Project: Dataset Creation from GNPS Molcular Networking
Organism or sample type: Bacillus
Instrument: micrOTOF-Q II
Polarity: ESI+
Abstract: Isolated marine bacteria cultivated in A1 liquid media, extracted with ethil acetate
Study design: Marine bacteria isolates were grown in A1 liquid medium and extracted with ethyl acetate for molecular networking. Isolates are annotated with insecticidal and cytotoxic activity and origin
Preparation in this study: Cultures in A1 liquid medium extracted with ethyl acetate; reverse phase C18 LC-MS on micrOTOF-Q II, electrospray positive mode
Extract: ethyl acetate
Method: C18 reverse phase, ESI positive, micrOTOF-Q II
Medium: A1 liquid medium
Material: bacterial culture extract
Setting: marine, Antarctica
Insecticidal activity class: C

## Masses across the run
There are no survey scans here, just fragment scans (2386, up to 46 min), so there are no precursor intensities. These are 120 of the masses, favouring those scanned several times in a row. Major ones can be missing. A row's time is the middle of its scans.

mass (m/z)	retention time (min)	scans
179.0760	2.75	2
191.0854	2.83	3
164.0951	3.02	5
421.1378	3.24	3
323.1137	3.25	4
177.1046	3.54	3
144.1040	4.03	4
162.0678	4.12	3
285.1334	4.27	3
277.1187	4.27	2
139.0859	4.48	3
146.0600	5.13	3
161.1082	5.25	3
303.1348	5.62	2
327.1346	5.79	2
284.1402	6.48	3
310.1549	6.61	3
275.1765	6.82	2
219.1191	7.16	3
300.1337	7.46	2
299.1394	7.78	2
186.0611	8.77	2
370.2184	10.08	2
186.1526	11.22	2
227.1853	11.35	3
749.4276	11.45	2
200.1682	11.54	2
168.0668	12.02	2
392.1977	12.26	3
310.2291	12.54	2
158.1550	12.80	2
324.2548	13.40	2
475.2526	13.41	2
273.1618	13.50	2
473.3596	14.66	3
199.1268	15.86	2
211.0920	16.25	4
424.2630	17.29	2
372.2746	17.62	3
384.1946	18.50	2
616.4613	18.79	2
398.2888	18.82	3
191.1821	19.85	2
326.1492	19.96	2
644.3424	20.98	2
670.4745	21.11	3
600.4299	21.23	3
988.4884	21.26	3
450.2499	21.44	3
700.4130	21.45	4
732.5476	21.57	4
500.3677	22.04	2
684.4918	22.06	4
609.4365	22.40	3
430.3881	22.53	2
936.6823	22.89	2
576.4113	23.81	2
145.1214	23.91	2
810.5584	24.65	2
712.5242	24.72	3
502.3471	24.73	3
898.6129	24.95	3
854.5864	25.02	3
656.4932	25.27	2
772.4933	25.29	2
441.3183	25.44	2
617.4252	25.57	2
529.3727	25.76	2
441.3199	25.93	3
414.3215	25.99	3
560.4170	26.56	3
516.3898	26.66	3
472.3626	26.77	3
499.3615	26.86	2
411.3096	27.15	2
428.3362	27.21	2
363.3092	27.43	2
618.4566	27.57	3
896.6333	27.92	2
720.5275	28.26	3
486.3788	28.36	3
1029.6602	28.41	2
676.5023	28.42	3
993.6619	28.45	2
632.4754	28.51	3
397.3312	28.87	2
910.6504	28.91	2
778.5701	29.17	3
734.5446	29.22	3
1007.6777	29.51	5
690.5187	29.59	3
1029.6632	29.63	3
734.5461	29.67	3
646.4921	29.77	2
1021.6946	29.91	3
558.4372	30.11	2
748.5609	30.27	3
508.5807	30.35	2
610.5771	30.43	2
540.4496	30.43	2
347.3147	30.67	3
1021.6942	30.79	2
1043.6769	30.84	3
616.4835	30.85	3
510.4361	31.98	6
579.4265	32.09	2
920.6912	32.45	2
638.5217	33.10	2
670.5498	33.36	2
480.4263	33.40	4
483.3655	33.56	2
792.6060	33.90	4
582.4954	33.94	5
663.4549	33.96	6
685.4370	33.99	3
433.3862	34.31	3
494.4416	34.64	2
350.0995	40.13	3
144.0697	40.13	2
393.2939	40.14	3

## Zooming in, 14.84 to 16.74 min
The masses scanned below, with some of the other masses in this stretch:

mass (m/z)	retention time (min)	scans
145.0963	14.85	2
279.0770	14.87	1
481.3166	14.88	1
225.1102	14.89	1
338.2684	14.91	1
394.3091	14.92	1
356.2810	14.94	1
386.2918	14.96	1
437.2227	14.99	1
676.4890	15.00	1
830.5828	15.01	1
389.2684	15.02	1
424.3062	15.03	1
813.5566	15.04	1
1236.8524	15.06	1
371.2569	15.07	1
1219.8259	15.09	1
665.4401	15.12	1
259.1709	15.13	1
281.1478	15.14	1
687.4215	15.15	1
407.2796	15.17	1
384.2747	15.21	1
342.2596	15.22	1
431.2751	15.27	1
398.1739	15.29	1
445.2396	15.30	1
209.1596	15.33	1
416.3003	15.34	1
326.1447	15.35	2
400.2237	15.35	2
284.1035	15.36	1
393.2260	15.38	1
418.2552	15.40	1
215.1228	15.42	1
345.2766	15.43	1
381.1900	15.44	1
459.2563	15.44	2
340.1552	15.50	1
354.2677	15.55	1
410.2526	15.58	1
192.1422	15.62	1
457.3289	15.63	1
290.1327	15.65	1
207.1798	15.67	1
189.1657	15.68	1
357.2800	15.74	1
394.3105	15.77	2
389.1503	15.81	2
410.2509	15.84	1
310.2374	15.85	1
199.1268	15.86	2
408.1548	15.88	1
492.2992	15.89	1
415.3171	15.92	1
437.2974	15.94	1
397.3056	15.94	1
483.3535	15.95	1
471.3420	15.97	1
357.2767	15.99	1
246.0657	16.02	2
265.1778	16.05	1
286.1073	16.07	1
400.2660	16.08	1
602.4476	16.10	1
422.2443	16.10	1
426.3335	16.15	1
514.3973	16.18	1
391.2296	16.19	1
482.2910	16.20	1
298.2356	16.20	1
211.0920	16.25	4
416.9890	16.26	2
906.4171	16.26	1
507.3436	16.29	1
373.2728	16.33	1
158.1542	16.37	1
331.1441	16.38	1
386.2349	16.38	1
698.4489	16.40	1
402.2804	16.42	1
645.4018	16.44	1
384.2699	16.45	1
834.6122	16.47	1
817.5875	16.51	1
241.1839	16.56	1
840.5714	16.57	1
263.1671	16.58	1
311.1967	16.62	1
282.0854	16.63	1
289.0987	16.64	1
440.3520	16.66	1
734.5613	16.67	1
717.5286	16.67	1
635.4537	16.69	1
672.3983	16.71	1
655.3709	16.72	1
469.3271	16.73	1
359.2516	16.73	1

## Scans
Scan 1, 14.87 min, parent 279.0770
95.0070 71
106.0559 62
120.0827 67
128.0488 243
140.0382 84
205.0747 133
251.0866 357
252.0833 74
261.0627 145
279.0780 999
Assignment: Best ion formula, uncertain: C16H11N2O3+. This scan alone may not settle the call.

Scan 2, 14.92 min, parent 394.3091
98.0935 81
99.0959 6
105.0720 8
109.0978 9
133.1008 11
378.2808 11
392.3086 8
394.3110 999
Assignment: Ion C27H40NO+, likely [M+H]+ of C27H39NO; structure open.

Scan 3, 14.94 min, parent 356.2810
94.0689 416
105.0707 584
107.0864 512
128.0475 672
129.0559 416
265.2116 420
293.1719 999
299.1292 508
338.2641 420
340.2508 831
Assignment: Best ion formula, uncertain: C20H38NO4+.

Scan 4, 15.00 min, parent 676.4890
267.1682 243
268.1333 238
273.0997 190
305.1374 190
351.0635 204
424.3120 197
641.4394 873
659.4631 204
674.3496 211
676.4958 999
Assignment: Tentative formulas, best first: C36H71NO8P+, score 0.27. Mass differences fit NH3 to 659.4631.

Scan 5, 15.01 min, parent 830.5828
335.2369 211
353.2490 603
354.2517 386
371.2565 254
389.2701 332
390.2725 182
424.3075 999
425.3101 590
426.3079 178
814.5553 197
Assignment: Best ion formula, uncertain: C48H80NO10+. This ion alone may not settle the call. Estimated probability 0.60.
Peak formulas, by exact mass:
- 335.2369: C24H31O+
- 371.2565: C24H35O3+
- 424.3075: C24H42NO5+
- 425.3101: C21H45O8+
- 426.3079: C20H44NO8+

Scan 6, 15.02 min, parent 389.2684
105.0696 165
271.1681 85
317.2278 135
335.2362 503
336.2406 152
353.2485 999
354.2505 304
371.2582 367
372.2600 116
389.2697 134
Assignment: The ion is C24H37O4+. Estimated probability 1.00.
Peak formulas, by exact mass:
- 105.0696: C8H9+
- 271.1681: C18H23O2+
- 317.2278: C24H29+
- 335.2362: C24H31O+
- 353.2485: C24H33O2+
- 371.2582: C24H35O3+
- 389.2697: precursor

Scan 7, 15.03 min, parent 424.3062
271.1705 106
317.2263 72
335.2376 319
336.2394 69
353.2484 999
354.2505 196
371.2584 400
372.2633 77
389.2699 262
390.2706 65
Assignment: [M+NH4]+ of C24H38O5; probably 7-Ketodeoxycholic acid, CC(CCC(=O)O)C1CCC2C3C(=O)CC4CC(O)CCC4(C)C3CC(O)C12C or a near isomer. Estimated probability 0.85. Likely class: Steroids and steroid derivatives.
Peak formulas, by exact mass:
- 335.2376: C24H31O+
- 353.2484: C24H33O2+
- 371.2584: C24H35O3+
- 389.2699: C24H37O4+
Ranked candidates for C24H38O5 [M+NH4]+:
- 7-Ketodeoxycholic acid, CC(CCC(=O)O)C1CCC2C3C(=O)CC4CC(O)CCC4(C)C3CC(O)C12C (0.47)
- something else (0.53)

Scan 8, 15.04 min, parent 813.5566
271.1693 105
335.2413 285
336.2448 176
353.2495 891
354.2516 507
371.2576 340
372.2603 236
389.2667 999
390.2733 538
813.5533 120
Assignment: Elutes with scan 7, and together they fit one molecule, C24H38O5, as [M+NH4]+ there and [2M+H]+ here. That would make the ion C48H77O10+.
Peak formulas, by exact mass:
- 271.1693: C18H23O2+
- 335.2413: C17H35O6+
- 371.2576: C24H35O3+
- 389.2667: C24H37O4+
- 813.5533: precursor

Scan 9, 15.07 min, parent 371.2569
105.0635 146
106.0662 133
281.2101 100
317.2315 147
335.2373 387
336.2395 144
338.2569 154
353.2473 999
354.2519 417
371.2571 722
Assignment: Appears at about the same time as scan 7, and together they fit one molecule, C24H38O5, as [M+NH4]+ there and [M+H-2H2O]+ here. So this ion is probably C24H35O3+.
Peak formulas, by exact mass:
- 281.2101: C17H29O3+
- 335.2373: C24H31O+
- 353.2473: C24H33O2+
- 371.2571: precursor

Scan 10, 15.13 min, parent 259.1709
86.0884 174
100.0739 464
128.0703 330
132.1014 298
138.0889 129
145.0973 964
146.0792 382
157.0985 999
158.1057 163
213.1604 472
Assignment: Unknown.

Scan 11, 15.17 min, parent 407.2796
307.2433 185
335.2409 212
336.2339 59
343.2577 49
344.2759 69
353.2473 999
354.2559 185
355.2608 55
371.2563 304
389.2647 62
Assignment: [M+H]+ of C24H38O5; best candidate, uncertain: 3-alpha-7-beta-12-keto, CC(CCC(=O)O)C1CCC2C3C(O)CC4CC(O)CCC4(C)C3CC(=O)C12C. Estimated probability 0.59. Likely class: Steroids and steroid derivatives.
Peak formulas, by exact mass:
- 343.2577: C23H35O2+
- 353.2473: C24H33O2+
- 371.2563: C24H35O3+
- 389.2647: C24H37O4+
Ranked candidates for C24H38O5 [M+H]+:
- 3-alpha-7-beta-12-keto, CC(CCC(=O)O)C1CCC2C3C(O)CC4CC(O)CCC4(C)C3CC(=O)C12C (0.59)
- 3alpha,12beta-Dihydroxy-11-oxo-5beta-cholan-24-oic Acid, CC(CCC(=O)O)C1CCC2C3CCC4CC(O)CCC4(C)C3C(=O)C(O)C12C (0.04)
- 3alpha,9alpha-Dihydroxy-11-oxo-5beta-cholan-24-oic Acid, CC(CCC(=O)O)C1CCC2C3CCC4CC(O)CCC4(C)C3(O)C(=O)CC12C (0.03)
- CC(CCC(=O)O)C1CCC2C3C(O)C(=O)C4CC(O)CCC4(C)C3CCC12C (0.03)
- something else (0.31)

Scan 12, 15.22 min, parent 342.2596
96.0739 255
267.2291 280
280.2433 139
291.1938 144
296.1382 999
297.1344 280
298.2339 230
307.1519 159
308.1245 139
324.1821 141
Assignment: Unassigned.

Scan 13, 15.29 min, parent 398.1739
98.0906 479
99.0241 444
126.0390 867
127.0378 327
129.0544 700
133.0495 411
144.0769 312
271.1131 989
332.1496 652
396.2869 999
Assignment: Unknown.

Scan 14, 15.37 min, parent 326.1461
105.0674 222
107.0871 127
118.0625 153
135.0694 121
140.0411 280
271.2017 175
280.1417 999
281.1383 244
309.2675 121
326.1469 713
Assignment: Mass differences fit CH2O2 to 280.1417.

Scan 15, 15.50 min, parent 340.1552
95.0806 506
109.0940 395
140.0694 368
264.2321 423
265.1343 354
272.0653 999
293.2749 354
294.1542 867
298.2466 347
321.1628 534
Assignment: No confident match or formula.

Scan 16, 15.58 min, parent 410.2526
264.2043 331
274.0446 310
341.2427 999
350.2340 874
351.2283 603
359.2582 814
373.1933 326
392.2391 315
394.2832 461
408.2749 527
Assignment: Mass differences fit H2O to 392.2391.

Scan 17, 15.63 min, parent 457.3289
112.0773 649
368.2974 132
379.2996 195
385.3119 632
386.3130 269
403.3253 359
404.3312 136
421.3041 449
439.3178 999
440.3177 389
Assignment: Mass differences fit H2O to 439.3178, 2 H2O to 421.3041.

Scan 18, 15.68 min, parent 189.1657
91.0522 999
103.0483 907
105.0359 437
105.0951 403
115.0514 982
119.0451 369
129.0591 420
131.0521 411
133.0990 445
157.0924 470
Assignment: No annotation.

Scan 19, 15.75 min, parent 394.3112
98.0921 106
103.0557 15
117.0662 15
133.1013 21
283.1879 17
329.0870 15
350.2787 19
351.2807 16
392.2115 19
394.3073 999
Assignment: Best ion formula, uncertain: C27H40NO+. This scan alone may not settle the call.

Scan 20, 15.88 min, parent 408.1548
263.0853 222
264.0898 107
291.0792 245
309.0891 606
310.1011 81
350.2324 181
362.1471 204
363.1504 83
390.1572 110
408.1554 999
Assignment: Tentative formulas, best first: C20H21F3N3O3+, score 0.09. Mass differences fit CH2O2 to 362.1471.

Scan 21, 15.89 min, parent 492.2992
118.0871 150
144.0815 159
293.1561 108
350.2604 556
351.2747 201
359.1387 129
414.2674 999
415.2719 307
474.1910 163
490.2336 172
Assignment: Mass differences fit C2H8NO4P to 351.2747. Low-mass fragments fit 118.0871 C5H12NO2+.

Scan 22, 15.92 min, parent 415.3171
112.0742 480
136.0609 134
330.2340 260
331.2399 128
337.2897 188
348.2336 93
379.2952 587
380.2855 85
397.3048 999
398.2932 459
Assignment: Mass differences fit H2O to 397.3048, 2 H2O to 379.2952.

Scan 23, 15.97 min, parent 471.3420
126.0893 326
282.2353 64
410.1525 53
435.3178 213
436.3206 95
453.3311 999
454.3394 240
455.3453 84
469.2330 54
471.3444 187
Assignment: Best ion formula, uncertain: C30H47O4+. The call may need more than this one scan. Estimated probability 0.54.
Peak formulas, by exact mass:
- 453.3311: C30H45O3+
- 471.3444: precursor

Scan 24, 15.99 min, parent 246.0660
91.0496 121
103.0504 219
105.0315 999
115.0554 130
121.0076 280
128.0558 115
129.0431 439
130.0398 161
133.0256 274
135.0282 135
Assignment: No confident match or formula.

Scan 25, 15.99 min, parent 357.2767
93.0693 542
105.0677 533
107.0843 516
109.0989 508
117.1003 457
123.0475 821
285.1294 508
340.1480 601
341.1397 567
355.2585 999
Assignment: Low-mass fragments fit 117.1003 C5H13N2O+.

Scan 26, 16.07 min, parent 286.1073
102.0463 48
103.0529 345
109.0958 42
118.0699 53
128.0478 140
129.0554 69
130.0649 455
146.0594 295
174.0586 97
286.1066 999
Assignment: Best ion formula, uncertain: C16H16NO4+. Estimated probability 0.54.
Peak formulas, by exact mass:
- 103.0529: C8H7+
- 128.0478: C9H6N+
- 129.0554: C6H9O3+
- 130.0649: C9H8N+
- 146.0594: C9H8NO+
- 286.1066: precursor

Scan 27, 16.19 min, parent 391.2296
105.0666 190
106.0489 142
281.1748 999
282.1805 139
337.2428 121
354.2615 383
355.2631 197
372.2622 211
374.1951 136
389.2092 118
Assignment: Low-mass fragments fit 106.0489 C3H8NO3+.

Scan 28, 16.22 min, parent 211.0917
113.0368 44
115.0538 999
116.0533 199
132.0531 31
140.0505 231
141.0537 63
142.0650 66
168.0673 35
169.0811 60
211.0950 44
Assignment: Tentative formulas, best first: C10H15N2OS+, score 0.31.

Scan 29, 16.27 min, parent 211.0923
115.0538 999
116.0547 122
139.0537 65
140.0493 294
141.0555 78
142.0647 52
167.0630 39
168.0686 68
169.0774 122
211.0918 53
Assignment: Tentative formulas, best first: C10H15N2OS+, score 0.46.

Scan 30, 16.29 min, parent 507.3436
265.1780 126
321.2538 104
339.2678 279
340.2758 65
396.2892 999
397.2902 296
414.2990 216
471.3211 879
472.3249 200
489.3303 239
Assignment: Ion C28H47N2O6+, likely [M+H]+ of C28H46N2O6; structure open. Estimated probability 0.85. Likely class: Steroids and steroid derivatives.
Peak formulas, by exact mass:
- 265.1780: C16H25O3+
- 321.2538: C19H33N2O2+
- 339.2678: C24H35O+
- 396.2892: C26H38NO2+
- 414.2990: C26H40NO3+
- 471.3211: C28H43N2O4+
- 489.3303: C28H45N2O5+

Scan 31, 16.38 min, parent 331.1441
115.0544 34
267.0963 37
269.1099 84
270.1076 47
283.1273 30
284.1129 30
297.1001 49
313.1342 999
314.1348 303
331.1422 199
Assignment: C14H16FN8O+ fits the precursor's mass; [M+H]+ of C14H15FN8O. Structure not assigned.
Peak formulas, by exact mass:
- 270.1076: C12H12N7O+
- 297.1001: C13H10FN8+
- 313.1342: C14H14FN8+
- 331.1422: precursor

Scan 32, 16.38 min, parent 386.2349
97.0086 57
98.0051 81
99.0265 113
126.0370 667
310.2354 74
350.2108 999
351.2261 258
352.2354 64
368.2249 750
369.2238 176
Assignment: Tentative formulas, best first: C20H36NO4S+, score 0.50. Mass differences fit H2O to 368.2249, 2 H2O to 350.2108.

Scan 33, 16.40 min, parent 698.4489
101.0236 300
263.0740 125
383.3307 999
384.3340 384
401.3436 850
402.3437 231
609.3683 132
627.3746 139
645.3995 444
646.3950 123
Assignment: Best ion formula, uncertain: C37H64NO11+. Estimated probability 0.60.
Peak formulas, by exact mass:
- 101.0236: C4H5O3+
- 263.0740: C10H15O8+
- 383.3307: C27H43O+
- 401.3436: C27H45O2+
- 627.3746: C33H55O11+
- 645.3995: C37H57O9+
- 646.3950: C36H56NO9+

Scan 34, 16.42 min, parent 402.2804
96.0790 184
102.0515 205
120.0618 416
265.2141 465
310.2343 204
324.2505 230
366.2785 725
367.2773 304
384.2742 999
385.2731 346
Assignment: Unknown.

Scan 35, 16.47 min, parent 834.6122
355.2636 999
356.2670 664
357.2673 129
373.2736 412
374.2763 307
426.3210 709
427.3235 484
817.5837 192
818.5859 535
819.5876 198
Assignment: The ion is C48H84NO10+. Estimated probability 0.97.
Peak formulas, by exact mass:
- 355.2636: C24H35O2+
- 373.2736: C24H37O3+
- 426.3210: C24H44NO5+
- 817.5837: C48H81O10+

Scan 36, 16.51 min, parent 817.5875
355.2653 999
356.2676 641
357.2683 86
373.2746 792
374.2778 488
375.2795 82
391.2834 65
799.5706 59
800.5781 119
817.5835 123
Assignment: The ion is C48H81O10+. Estimated probability 1.00. Likely class: Steroids and steroid derivatives.
Peak formulas, by exact mass:
- 355.2653: C24H35O2+
- 373.2746: C24H37O3+
- 391.2834: C24H39O4+
- 799.5706: C48H79O9+
- 817.5835: precursor

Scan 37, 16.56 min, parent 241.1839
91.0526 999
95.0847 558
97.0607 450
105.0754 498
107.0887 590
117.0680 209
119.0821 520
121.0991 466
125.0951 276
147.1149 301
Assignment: Unassigned.

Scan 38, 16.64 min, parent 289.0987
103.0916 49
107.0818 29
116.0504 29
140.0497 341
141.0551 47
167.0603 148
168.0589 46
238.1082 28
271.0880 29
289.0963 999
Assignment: Tentative formulas, best first: C15H14FN2O3+, score 0.76. If right, neutral C15H13FN2O3, [M+H]+.

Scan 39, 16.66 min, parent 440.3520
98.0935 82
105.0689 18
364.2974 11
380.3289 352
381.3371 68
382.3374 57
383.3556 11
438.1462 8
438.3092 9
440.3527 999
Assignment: Ion C29H46NO2+, likely [M+H]+ of C29H45NO2; structure open. Estimated probability 0.97.
Peak formulas, by exact mass:
- 105.0689: C8H9+
- 380.3289: C27H42N+
- 440.3527: precursor
Ranked candidates for C29H45NO2 [M+H]+:
- CC(=O)OC1CCC2(C)C(=CCC3C2CCC2(C)C3CC3C2C(C)C2CCC(C)CN23)C1 (0.10)
- CC(=O)OC1CC2C3CC=C4CC=CCC4(C)C3CCC2(C)C1C(C)C1CCC(C)CN1 (in silico) (0.03)
- something else (0.87)

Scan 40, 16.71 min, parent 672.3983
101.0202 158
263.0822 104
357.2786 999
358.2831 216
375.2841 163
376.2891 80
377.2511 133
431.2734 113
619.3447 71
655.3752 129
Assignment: Tentative formulas, best first: C40H54N3O6+, score 0.10.

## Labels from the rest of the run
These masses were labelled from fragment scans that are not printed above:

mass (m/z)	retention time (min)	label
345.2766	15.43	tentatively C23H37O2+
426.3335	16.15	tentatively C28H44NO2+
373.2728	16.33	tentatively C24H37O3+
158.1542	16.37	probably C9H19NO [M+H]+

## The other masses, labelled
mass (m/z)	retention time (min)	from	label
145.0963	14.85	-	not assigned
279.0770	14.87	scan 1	tentatively C16H11N2O3+
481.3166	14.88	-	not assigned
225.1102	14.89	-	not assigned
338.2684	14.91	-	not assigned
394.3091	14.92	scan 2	probably C27H39NO [M+H]+
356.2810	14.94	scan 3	tentatively C20H38NO4+
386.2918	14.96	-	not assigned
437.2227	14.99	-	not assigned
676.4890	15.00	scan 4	not assigned
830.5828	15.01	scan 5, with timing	probably [2M+NH4]+ of the molecule that gives 424.3062 (likely 7-Ketodeoxycholic acid or an isomer)
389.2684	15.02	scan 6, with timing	probably [M+H-H2O]+ of the molecule that gives 424.3062 (likely 7-Ketodeoxycholic acid or an isomer)
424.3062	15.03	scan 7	likely 7-Ketodeoxycholic acid or an isomer, C24H38O5 [M+NH4]+
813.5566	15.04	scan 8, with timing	probably [2M+H]+ of the molecule that gives 424.3062 (likely 7-Ketodeoxycholic acid or an isomer)
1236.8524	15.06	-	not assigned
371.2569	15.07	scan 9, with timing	probably [M+H-2H2O]+ of the molecule that gives 424.3062 (likely 7-Ketodeoxycholic acid or an isomer)
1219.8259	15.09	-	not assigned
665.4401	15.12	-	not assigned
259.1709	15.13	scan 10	not assigned
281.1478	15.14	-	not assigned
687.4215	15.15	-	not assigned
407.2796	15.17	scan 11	tentatively 3-alpha-7-beta-12-keto, C24H38O5 [M+H]+
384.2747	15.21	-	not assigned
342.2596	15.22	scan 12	not assigned
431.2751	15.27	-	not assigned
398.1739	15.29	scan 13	not assigned
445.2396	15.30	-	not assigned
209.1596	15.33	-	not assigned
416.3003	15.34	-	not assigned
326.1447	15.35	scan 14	not assigned
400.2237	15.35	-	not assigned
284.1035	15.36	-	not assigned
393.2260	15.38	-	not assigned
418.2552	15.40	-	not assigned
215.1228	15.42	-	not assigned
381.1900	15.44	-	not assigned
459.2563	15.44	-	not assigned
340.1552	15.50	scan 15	not assigned
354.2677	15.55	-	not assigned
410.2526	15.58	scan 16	not assigned
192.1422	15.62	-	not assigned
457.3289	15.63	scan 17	not assigned
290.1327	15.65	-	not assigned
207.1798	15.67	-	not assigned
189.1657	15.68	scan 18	not assigned
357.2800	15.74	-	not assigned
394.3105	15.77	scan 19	tentatively C27H40NO+
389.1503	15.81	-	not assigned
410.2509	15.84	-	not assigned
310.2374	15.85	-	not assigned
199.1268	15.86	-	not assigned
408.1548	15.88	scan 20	not assigned
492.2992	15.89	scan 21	not assigned
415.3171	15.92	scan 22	not assigned
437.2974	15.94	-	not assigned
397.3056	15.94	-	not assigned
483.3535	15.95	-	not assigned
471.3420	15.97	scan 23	tentatively C30H47O4+
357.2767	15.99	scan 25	not assigned
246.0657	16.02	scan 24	not assigned
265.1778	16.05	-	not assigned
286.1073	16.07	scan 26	tentatively C16H16NO4+
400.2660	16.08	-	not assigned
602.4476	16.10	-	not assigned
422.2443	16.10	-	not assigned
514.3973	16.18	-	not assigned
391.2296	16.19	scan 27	not assigned
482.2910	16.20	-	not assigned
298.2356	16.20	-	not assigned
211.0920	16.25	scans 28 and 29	not assigned
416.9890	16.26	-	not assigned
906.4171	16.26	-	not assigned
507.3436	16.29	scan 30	probably C28H46N2O6 [M+H]+
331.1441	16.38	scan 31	probably C14H15FN8O [M+H]+
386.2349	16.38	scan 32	not assigned
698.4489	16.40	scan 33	tentatively C37H64NO11+
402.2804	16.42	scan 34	not assigned
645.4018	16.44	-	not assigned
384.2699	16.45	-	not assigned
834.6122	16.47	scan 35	C48H84NO10+
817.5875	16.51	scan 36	C48H81O10+
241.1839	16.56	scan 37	not assigned
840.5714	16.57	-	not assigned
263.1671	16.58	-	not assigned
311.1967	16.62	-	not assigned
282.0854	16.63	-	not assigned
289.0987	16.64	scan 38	not assigned
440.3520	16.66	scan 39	probably C29H45NO2 [M+H]+
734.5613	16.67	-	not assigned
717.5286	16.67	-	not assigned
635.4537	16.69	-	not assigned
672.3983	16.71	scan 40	not assigned
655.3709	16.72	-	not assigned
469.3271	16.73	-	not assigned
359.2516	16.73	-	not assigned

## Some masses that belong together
- At 15.03 min, 5 masses probably come from one molecule, likely 7-Ketodeoxycholic acid or an isomer (C24H38O5): 424.3062 [M+NH4]+, 389.2684 [M+H-H2O]+, 371.2569 [M+H-2H2O]+, 813.5566 [2M+H]+ and 830.5828 [2M+NH4]+.